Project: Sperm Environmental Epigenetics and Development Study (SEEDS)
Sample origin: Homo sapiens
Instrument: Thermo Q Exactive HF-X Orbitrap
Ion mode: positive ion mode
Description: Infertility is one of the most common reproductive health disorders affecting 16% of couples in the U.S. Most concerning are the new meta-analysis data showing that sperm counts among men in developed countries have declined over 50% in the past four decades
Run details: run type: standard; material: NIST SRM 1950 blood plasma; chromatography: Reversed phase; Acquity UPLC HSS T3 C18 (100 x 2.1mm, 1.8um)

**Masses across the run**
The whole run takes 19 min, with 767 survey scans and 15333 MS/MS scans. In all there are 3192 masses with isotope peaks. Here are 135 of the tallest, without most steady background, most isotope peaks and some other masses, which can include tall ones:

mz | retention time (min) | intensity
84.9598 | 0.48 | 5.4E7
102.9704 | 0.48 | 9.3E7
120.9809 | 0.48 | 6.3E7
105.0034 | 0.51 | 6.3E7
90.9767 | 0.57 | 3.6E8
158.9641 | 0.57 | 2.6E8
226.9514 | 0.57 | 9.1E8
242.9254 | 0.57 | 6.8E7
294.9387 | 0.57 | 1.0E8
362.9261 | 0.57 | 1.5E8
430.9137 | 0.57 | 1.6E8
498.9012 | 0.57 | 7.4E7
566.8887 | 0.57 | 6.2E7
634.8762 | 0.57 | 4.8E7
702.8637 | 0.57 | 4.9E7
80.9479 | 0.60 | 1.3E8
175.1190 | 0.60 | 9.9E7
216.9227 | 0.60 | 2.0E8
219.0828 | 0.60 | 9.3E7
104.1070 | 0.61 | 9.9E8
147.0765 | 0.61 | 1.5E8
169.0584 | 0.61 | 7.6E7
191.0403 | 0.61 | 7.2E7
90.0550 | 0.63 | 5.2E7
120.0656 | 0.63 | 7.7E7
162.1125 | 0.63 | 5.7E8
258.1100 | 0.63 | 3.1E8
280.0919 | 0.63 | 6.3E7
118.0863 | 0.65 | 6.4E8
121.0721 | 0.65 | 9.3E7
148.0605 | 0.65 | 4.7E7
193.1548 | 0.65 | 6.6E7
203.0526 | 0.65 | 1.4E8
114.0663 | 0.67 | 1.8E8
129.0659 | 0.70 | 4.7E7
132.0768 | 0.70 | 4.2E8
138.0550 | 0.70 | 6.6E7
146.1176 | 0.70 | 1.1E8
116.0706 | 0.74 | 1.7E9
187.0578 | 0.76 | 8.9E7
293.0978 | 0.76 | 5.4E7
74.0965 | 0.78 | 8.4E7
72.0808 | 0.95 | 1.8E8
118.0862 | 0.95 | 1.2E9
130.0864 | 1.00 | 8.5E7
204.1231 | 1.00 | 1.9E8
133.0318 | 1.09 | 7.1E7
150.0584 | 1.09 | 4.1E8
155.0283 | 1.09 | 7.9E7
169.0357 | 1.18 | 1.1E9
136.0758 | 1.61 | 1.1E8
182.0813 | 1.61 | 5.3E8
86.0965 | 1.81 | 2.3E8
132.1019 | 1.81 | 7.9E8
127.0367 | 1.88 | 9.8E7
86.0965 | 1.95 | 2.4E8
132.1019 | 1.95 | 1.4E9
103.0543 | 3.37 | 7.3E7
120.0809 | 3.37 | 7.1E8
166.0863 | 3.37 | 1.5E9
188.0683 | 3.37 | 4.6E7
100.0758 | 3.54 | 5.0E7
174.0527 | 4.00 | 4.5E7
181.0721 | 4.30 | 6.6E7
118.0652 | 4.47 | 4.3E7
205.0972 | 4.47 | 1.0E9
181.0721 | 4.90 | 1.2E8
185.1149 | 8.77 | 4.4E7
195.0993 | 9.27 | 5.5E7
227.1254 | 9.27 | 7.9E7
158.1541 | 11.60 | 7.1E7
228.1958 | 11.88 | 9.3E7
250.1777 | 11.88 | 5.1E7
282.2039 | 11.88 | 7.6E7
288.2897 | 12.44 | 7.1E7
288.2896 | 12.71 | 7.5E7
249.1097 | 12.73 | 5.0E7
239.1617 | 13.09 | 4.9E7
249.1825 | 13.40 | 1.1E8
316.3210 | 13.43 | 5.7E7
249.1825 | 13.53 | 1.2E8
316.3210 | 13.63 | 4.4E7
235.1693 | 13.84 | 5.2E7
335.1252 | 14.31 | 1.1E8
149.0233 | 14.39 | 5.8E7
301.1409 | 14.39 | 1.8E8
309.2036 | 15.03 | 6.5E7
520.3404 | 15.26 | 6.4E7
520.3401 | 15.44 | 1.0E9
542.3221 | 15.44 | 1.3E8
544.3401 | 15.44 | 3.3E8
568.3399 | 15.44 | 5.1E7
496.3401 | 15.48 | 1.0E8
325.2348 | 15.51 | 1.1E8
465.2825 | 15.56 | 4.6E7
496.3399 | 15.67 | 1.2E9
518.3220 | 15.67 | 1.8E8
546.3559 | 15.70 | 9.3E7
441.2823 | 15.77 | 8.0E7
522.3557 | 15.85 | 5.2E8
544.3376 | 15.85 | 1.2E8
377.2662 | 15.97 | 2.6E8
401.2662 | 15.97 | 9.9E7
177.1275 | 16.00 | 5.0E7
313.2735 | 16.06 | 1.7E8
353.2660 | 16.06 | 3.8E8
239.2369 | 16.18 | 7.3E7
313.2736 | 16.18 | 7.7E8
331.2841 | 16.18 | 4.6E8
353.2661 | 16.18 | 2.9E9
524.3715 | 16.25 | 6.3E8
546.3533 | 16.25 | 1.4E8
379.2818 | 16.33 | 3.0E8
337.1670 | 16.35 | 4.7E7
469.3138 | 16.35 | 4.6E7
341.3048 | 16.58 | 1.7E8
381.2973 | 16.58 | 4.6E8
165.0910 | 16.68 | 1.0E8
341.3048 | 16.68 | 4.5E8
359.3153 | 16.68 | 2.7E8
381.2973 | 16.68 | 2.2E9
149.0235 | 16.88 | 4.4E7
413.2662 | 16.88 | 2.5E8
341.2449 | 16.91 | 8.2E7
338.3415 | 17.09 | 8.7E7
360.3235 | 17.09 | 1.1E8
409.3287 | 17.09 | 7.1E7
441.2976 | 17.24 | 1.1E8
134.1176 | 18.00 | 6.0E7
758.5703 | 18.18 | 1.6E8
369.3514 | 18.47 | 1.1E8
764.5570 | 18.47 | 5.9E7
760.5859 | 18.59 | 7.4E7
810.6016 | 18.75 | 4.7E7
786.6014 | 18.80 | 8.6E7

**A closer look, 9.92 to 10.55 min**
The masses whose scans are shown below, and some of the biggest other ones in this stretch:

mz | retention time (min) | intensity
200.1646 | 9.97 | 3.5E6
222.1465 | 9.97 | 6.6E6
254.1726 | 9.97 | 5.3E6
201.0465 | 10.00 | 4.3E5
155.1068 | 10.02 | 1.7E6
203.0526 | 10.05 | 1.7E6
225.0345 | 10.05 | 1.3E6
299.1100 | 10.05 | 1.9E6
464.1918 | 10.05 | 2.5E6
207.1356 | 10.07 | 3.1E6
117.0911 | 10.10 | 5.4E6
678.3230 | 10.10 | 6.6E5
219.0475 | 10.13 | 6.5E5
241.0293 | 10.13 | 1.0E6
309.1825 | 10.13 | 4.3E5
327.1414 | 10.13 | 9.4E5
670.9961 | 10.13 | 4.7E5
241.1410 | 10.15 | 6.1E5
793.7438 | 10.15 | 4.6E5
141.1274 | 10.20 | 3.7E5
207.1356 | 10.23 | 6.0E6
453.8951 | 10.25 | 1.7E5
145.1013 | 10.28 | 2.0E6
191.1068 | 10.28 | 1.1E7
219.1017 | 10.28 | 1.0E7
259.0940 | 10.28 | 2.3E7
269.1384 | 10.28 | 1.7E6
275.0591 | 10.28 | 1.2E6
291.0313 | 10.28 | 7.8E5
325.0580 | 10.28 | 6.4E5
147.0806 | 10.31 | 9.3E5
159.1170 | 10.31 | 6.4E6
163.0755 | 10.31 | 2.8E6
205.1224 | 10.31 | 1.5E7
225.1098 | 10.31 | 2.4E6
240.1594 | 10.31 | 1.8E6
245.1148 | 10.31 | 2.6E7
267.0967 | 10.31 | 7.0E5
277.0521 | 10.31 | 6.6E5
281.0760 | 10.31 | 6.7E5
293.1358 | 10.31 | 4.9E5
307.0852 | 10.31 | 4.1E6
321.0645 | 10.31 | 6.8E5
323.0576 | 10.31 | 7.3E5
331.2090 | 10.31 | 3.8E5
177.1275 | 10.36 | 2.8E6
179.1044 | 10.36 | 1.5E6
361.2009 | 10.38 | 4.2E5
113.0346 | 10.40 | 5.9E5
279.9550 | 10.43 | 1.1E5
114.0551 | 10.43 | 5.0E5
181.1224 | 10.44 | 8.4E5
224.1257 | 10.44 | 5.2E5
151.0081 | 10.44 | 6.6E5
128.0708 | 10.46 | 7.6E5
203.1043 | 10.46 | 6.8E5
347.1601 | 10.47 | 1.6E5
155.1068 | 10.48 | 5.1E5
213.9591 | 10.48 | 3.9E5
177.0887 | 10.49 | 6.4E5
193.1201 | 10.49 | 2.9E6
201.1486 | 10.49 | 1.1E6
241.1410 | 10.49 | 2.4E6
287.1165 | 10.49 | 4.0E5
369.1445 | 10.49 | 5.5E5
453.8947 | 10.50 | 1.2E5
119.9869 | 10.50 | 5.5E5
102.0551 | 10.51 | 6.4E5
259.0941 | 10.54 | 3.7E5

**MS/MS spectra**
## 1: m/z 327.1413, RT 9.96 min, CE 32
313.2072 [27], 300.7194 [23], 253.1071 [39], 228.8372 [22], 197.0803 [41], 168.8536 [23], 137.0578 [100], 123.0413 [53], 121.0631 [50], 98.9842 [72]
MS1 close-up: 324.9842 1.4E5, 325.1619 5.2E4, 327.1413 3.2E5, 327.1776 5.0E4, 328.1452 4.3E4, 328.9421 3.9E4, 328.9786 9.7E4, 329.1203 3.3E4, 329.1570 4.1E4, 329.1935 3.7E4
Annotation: Tentative composition C14H24NaO7+. The call may need more than this one scan.

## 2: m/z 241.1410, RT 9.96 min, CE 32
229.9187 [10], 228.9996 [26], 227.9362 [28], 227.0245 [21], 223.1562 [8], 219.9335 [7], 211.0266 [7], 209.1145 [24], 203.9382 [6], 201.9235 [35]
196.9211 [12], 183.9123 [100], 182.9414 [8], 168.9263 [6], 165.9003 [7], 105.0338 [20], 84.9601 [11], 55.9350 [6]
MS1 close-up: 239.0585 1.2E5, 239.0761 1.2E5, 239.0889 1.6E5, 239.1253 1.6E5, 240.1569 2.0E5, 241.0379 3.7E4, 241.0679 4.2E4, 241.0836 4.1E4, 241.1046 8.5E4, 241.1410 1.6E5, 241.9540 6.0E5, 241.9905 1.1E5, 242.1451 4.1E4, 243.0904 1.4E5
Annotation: Likely inorganic or metal-containing ion. A better scan would help confirm this. The spectrum may be mixed.

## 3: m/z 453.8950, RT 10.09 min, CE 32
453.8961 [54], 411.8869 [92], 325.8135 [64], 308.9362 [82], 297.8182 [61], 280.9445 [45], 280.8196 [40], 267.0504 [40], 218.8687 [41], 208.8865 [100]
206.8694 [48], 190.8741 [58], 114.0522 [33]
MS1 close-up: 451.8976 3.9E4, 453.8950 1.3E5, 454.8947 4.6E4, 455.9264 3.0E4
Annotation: Likely inorganic or metal-containing ion.

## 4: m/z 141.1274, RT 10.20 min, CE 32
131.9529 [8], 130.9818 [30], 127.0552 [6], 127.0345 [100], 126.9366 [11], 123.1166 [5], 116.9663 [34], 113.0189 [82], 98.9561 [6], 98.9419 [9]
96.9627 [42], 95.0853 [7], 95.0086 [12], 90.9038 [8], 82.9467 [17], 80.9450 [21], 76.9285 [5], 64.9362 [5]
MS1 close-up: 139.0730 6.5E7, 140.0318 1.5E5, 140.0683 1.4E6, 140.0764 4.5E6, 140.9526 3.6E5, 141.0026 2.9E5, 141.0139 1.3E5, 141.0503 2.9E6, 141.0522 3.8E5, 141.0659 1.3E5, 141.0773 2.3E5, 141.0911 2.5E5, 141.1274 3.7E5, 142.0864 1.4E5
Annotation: Assigned product ions: 123.1166 C9H15+, 95.0853 C7H11+. Tentative composition C9H17O+. Much of the strong signal is not assigned to this ion. The spectrum may be mixed.

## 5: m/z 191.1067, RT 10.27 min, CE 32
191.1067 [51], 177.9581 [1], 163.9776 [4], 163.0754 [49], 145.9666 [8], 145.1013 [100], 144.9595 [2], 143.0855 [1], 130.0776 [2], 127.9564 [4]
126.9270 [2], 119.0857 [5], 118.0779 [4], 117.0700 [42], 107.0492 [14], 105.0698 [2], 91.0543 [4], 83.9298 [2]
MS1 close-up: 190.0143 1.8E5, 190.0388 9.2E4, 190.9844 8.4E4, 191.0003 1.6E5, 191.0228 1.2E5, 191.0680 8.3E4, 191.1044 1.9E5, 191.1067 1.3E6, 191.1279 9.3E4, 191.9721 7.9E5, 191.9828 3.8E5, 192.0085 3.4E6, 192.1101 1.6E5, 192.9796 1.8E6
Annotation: Composition C12H15O2+; not identified further. Possibly formed in the source.

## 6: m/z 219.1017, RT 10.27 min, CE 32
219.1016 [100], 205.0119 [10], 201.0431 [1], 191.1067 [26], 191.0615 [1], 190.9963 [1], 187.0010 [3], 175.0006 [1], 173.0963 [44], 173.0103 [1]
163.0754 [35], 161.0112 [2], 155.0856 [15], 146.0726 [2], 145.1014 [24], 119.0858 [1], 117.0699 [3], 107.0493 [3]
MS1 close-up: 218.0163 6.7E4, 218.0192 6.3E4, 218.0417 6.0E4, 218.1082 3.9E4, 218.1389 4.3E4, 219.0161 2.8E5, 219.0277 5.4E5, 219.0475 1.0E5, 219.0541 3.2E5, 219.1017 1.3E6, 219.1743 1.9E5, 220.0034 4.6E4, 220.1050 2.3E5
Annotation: Composition C13H15O3+; not identified further. Class: Phenylpropanoic acids.

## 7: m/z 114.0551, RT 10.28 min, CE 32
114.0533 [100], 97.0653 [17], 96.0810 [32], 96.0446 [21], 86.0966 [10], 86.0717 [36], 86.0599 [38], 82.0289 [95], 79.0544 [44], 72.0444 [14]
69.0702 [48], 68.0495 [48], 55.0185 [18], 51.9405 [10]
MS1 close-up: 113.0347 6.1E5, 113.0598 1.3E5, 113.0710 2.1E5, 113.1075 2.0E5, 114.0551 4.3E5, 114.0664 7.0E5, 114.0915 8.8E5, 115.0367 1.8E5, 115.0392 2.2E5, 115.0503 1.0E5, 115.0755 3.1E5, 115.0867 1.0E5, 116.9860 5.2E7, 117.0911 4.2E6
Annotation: C5H8NO2+; most likely C5H7NO2 as [M+H]+. No structure assigned.
Chance of each structure for C5H7NO2 [M+H]+: N-Methylsuccinimide, CN1C(=O)CCC1=O: 0.12; something else: 0.88

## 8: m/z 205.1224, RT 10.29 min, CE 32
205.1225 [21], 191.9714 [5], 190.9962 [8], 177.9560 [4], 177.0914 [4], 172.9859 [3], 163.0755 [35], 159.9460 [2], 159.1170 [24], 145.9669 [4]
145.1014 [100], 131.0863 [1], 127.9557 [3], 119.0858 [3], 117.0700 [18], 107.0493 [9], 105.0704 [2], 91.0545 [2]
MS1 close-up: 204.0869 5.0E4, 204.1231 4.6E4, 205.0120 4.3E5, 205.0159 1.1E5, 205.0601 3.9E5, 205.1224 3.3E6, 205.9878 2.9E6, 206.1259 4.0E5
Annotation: Assigned product ions: 163.0755 C10H11O2+, 145.1014 C11H13+. Composition C13H17O2+; not identified further.

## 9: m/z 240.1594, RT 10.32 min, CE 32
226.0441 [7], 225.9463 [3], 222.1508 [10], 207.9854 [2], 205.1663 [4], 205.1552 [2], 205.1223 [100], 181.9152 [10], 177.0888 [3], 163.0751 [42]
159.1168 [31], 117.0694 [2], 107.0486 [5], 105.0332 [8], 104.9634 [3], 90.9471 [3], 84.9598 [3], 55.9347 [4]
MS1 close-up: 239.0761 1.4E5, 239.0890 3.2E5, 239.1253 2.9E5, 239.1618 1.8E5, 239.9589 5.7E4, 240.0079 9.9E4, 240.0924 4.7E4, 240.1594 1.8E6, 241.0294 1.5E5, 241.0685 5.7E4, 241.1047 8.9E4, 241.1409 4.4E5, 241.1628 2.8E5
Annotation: Losses from the precursor: H2O + NH3 to 205.1223. Peaks explained: 205.1223 C13H17O2+, 163.0751 C10H11O2+, 159.1168 C12H15+. [M+NH4]+ of C13H18O3, probably 2-Hydroxyibuprofen, CC(C(=O)O)c1ccc(CC(C)(C)O)cc1. Class: Phenylpropanoic acids.
Chance of each structure for C13H18O3 [M+NH4]+: 2-Hydroxyibuprofen, CC(C(=O)O)c1ccc(CC(C)(C)O)cc1: 0.79; something else: 0.21

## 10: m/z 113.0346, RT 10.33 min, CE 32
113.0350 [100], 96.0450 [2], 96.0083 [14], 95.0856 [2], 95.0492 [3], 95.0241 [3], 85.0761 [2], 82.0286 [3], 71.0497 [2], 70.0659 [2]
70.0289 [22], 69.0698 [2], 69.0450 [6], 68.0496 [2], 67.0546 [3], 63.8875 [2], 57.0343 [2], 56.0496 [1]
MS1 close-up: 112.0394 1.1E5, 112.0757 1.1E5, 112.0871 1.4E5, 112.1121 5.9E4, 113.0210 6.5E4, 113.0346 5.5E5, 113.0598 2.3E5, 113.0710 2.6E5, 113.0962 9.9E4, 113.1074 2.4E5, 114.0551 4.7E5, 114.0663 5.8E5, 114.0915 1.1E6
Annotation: Assigned ions: 96.0083 C4H2NO2+, 95.0241 C4H3N2O+, 70.0289 C3H4NO+, 69.0450 C3H5N2+. C4H5N2O2+; most likely C4H4N2O2 as [M+H]+. No structure assigned. Class: Diazines.
Chance of each structure for C4H4N2O2 [M+H]+: Uracil, O=c1cc[nH]c(=O)[nH]1: 0.47; something else: 0.53

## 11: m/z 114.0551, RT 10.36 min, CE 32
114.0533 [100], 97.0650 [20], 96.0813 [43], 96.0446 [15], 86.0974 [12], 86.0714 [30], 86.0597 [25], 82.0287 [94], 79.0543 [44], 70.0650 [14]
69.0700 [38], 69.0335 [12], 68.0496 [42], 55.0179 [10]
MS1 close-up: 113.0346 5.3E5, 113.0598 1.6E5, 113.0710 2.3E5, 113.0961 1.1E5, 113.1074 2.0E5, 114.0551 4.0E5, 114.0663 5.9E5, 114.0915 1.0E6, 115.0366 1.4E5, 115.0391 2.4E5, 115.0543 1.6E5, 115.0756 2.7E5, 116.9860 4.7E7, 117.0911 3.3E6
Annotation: Fragment formulas: 82.0287 C4H4NO+, 68.0496 C4H6N+. C5H8NO2+; most likely C5H7NO2 as [M+H]+. No structure assigned.
Chance of each structure for C5H7NO2 [M+H]+: N-Methylsuccinimide, CN1C(=O)CCC1=O: 0.12; something else: 0.88

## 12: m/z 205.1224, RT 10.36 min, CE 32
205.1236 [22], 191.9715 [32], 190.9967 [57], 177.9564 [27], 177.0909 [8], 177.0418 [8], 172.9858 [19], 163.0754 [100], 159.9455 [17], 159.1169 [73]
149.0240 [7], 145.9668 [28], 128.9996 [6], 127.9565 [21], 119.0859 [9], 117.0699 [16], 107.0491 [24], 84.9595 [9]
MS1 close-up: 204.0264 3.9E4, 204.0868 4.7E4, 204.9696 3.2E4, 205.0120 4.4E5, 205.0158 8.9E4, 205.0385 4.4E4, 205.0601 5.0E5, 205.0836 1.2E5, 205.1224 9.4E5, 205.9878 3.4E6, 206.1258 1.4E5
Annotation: Comes out with scan 9, and together they fit one molecule, C13H18O3, as [M+NH4]+ there and [M+H-H2O]+ here. So this ion is probably C13H17O2+.

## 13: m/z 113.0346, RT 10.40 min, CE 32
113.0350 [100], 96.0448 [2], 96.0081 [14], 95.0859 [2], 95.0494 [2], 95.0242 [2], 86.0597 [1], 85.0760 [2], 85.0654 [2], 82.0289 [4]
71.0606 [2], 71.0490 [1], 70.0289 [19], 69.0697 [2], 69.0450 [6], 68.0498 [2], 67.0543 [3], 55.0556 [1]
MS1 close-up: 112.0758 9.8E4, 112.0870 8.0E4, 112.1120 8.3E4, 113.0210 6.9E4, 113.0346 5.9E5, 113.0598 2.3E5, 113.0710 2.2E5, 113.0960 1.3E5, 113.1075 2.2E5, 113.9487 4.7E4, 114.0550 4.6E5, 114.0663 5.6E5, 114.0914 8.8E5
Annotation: Assigned product ions: 96.0081 C4H2NO2+, 95.0242 C4H3N2O+, 70.0289 C3H4NO+, 69.0450 C3H5N2+. C4H5N2O2+; most likely C4H4N2O2 as [M+H]+. No structure assigned. Class: Diazines.
Chance of each structure for C4H4N2O2 [M+H]+: Uracil, O=c1cc[nH]c(=O)[nH]1: 0.48; something else: 0.52

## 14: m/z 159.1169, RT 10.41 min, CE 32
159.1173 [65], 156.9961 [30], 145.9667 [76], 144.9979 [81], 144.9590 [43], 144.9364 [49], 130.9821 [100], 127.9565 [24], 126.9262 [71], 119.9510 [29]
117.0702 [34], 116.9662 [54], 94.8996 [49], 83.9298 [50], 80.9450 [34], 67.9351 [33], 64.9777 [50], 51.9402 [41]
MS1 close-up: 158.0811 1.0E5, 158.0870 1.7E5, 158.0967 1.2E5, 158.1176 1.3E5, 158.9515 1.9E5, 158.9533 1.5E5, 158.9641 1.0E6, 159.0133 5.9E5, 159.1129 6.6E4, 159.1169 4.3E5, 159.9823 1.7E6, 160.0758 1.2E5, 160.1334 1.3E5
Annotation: Elutes with scan 8, whose fragments include this mass, so it may be a piece broken off in the ion source. Going by this scan only: Losses from the precursor: C3H6 to 117.0702. Composition C12H15+; not identified further. A better scan would help confirm this. Much of the strong signal is not assigned to this ion. The spectrum may be mixed.

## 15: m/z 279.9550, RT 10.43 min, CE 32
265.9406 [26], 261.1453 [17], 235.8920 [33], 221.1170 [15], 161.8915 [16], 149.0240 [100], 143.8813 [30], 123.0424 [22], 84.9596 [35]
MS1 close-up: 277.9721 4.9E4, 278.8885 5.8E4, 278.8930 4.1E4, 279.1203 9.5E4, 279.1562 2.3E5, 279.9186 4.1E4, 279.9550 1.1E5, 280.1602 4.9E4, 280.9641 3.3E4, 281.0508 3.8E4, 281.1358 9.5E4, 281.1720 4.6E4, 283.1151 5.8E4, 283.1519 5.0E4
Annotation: Likely inorganic or metal-containing ion.

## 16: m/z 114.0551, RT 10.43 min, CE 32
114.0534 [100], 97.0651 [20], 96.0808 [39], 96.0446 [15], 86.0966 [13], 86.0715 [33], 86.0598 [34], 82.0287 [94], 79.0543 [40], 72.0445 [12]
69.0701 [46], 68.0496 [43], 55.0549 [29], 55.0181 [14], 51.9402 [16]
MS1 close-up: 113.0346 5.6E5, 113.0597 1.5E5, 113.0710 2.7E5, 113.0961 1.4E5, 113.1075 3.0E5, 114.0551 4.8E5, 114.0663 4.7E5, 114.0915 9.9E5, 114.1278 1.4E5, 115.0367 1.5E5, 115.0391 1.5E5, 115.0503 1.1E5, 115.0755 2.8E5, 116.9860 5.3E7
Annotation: Peaks explained: 96.0446 C5H6NO+, 86.0598 C4H8NO+, 82.0287 C4H4NO+, 68.0496 C4H6N+, 55.0549 C4H7+, 55.0181 C3H3O+. C5H8NO2+; most likely C5H7NO2 as [M+H]+. No structure assigned.
Chance of each structure for C5H7NO2 [M+H]+: N-Methylsuccinimide, CN1C(=O)CCC1=O: 0.12; something else: 0.88

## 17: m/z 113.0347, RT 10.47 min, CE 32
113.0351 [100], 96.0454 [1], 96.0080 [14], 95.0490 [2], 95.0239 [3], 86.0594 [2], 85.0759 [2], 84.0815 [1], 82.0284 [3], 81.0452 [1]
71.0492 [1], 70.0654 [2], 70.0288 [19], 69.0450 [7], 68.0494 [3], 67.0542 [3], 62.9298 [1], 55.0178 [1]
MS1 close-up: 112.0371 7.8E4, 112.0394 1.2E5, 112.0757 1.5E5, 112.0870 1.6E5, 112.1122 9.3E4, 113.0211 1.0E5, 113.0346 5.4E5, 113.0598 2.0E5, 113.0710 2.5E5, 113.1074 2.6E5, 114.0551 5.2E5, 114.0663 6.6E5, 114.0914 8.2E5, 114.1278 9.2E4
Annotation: C4H5N2O2+; most likely C4H4N2O2 as [M+H]+. No structure assigned. Class: Diazines.
Chance of each structure for C4H4N2O2 [M+H]+: Uracil, O=c1cc[nH]c(=O)[nH]1: 0.47; something else: 0.53

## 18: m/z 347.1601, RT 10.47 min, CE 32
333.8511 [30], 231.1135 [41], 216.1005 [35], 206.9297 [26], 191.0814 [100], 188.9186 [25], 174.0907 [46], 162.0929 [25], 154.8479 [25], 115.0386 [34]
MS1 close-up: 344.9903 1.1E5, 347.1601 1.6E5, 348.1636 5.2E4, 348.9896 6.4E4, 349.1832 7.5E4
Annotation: Tentative composition C18H23N2O5+. The call may need more than this one scan.

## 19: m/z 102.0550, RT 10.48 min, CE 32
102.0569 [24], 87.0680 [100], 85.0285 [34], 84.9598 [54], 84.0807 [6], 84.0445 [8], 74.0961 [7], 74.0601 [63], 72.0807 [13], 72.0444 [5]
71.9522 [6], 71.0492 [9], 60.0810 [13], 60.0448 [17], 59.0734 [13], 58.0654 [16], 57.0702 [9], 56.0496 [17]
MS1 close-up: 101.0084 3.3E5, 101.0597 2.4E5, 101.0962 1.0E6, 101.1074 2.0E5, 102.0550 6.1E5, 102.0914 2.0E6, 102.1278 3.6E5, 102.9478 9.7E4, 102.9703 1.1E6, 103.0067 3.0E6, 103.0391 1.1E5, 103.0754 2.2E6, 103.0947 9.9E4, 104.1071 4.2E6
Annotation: Losses from the precursor: NH3 to 85.0285, CO to 74.0601. Assigned ions: 85.0285 C4H5O2+, 74.0601 C3H8NO+, 60.0448 C2H6NO+, 56.0496 C3H6N+. C4H8NO2+; most likely C4H7NO2 as [M+H]+. No structure assigned. The spectrum may be mixed.

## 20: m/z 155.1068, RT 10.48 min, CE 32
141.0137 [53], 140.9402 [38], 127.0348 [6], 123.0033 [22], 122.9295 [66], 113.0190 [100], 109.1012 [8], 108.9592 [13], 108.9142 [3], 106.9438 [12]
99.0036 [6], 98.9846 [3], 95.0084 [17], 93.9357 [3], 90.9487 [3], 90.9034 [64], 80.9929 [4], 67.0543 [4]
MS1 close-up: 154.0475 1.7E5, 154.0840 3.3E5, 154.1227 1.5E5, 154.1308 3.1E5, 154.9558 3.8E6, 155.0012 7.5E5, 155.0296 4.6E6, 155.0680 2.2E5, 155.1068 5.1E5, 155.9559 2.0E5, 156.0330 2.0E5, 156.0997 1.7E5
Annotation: Composition C9H15O2+; not identified further. Possibly formed in the source. Much of the strong signal is not assigned to this ion. The spectrum may be mixed.

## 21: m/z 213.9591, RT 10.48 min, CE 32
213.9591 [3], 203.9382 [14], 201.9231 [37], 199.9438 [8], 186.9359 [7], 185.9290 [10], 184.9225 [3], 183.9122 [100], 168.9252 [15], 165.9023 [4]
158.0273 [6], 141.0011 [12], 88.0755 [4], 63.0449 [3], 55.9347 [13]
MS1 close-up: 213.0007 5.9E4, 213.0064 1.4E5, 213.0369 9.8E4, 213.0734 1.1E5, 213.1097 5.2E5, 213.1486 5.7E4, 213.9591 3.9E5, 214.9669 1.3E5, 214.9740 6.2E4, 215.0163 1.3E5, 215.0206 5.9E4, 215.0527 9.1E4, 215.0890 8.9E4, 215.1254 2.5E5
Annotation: Likely inorganic or metal-containing ion.

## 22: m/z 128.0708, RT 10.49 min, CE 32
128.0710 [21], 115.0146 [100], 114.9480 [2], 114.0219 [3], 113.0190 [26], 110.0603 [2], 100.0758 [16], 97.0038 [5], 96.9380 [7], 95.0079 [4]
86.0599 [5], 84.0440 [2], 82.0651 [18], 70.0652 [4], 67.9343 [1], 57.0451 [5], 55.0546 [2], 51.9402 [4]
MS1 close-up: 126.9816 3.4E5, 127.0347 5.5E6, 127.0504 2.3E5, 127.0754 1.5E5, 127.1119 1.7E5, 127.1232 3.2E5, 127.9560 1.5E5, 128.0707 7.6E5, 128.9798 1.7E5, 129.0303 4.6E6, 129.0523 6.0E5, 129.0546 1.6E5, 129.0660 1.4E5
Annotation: Losses from the precursor: CO to 100.0758, CH2O2 to 82.0651. Composition C6H10NO2+; not identified further. Much of the strong signal is not assigned to this ion.

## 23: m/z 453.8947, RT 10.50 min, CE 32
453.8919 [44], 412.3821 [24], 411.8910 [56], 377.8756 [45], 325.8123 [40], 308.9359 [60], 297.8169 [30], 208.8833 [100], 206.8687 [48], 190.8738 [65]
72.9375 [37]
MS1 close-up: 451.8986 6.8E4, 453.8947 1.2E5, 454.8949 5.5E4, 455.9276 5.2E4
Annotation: Likely inorganic or metal-containing ion.

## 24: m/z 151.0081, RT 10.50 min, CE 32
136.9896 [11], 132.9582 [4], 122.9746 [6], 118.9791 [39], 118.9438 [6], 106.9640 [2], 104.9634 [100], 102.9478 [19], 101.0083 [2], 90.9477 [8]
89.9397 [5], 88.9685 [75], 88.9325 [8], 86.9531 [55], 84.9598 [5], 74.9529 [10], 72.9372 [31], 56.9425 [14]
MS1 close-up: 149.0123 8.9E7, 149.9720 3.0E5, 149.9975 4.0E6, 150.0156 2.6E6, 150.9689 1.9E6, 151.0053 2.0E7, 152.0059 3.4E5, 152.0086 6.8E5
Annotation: Likely inorganic or metal-containing ion.

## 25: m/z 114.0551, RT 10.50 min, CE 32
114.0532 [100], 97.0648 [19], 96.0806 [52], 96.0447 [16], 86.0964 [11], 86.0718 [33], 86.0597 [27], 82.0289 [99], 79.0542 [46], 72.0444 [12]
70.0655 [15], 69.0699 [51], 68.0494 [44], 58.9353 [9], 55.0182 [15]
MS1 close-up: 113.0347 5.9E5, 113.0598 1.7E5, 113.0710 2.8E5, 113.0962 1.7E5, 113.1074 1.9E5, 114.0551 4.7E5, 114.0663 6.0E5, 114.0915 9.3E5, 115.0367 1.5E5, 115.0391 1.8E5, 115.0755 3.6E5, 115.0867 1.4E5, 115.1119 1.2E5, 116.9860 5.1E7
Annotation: C5H8NO2+; most likely C5H7NO2 as [M+H]+. No structure assigned.
Chance of each structure for C5H7NO2 [M+H]+: N-Methylsuccinimide, CN1C(=O)CCC1=O: 0.12; something else: 0.88

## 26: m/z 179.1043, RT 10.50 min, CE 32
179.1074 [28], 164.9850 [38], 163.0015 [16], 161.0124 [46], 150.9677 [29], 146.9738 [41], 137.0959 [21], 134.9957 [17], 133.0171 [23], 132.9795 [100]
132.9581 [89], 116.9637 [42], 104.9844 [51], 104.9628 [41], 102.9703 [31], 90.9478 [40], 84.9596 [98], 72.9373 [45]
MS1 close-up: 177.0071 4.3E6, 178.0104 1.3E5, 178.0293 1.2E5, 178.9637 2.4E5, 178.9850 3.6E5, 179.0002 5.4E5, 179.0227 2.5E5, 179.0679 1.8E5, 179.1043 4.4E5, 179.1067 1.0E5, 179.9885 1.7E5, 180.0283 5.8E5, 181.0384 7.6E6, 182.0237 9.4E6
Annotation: Tentative composition C9H16NaO2+. Another ion of the same compound would help confirm this. Much of the strong signal is not assigned to this ion. The spectrum may be mixed.

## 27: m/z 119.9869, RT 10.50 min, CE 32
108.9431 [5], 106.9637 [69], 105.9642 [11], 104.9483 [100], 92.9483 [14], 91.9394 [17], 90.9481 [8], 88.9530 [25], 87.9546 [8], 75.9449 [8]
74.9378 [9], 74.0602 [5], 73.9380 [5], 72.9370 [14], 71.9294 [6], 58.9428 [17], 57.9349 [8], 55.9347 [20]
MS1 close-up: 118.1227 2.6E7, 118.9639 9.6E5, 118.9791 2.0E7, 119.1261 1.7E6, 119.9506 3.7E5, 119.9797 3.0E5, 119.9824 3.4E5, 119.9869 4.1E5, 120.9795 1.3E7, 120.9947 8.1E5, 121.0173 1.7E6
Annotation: Likely inorganic or metal-containing ion. The spectrum may be mixed.

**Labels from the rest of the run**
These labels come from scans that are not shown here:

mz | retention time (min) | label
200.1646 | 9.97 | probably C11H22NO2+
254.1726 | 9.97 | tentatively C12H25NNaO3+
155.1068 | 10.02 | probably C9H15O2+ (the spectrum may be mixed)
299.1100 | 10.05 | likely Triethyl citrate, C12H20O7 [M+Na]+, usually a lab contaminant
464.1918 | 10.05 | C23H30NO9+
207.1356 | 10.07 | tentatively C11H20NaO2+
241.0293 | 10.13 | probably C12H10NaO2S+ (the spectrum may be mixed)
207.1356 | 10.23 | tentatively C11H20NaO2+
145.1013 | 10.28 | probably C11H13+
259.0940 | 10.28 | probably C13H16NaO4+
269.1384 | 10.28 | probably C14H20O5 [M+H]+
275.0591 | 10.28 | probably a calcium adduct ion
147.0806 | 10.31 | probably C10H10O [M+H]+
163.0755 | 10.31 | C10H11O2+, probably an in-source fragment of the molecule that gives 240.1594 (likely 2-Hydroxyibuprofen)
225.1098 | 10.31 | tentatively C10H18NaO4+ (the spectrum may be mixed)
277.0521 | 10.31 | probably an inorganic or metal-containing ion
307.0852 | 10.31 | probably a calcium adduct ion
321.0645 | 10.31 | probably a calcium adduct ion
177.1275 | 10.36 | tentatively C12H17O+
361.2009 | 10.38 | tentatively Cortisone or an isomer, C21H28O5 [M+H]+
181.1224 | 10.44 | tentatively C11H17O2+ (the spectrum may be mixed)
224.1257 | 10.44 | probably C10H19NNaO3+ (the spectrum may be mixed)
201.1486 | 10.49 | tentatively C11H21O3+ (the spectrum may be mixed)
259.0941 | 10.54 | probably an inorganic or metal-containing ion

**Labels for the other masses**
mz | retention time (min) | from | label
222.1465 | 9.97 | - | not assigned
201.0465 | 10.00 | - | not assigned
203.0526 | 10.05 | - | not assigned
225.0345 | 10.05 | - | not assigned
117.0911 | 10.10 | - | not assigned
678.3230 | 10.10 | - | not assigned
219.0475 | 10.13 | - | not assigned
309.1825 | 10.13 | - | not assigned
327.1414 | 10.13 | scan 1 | tentatively C14H24NaO7+
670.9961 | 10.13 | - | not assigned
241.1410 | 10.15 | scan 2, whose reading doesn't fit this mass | not assigned
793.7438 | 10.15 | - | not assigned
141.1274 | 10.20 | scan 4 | tentatively C9H17O+ (the spectrum may be mixed)
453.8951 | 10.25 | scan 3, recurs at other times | probably an inorganic or metal-containing ion (perhaps background, or a peak's tail)
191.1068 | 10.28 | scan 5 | C12H15O2+
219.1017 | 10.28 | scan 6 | C13H15O3+
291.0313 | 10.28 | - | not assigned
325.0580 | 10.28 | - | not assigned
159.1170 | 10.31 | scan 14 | probably C12H15+ (the spectrum may be mixed)
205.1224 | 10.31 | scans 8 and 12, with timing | probably [M+H-H2O]+ of the molecule that gives 240.1594 (likely 2-Hydroxyibuprofen)
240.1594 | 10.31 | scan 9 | likely 2-Hydroxyibuprofen, C13H18O3 [M+NH4]+
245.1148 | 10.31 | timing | probably [M+Na]+ of the molecule that gives 240.1594 (likely 2-Hydroxyibuprofen)
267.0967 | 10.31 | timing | probably [M+2Na-H]+ of the molecule that gives 240.1594 (likely 2-Hydroxyibuprofen)
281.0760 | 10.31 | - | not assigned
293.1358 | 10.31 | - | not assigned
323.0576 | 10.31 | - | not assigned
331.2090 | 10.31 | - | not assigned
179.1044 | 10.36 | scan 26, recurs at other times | tentatively C9H16NaO2+ (the spectrum may be mixed) (perhaps background, or a peak's tail)
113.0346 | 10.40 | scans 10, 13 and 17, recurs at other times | probably C4H4N2O2 [M+H]+ (perhaps background, or a peak's tail)
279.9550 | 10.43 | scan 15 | probably an inorganic or metal-containing ion
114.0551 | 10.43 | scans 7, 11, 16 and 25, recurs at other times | probably C5H7NO2 [M+H]+ (perhaps background, or a peak's tail)
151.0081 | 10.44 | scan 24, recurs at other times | probably an inorganic or metal-containing ion (perhaps background, or a peak's tail)
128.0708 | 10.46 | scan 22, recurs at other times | probably C6H10NO2+ (the spectrum may be mixed) (perhaps background, or a peak's tail)
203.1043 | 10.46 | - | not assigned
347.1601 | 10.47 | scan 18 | tentatively C18H23N2O5+
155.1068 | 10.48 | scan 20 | probably C9H15O2+ (the spectrum may be mixed)
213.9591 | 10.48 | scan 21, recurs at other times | probably an inorganic or metal-containing ion (perhaps background, or a peak's tail)
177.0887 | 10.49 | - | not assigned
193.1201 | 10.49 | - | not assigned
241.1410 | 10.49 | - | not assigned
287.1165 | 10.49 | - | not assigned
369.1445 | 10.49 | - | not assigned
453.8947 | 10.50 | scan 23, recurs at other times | probably an inorganic or metal-containing ion (perhaps background, or a peak's tail)
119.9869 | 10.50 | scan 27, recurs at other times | probably an inorganic or metal-containing ion (perhaps background, or a peak's tail)
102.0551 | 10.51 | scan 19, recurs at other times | probably C4H7NO2 [M+H]+ (the spectrum may be mixed) (perhaps background, or a peak's tail)

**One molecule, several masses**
- At 10.31 min, 5 masses probably come from one molecule, likely 2-Hydroxyibuprofen (C13H18O3): 240.1594 [M+NH4]+, 245.1148 [M+Na]+, 205.1224 [M+H-H2O]+, 267.0967 [M+2Na-H]+ and 163.0755 fragment.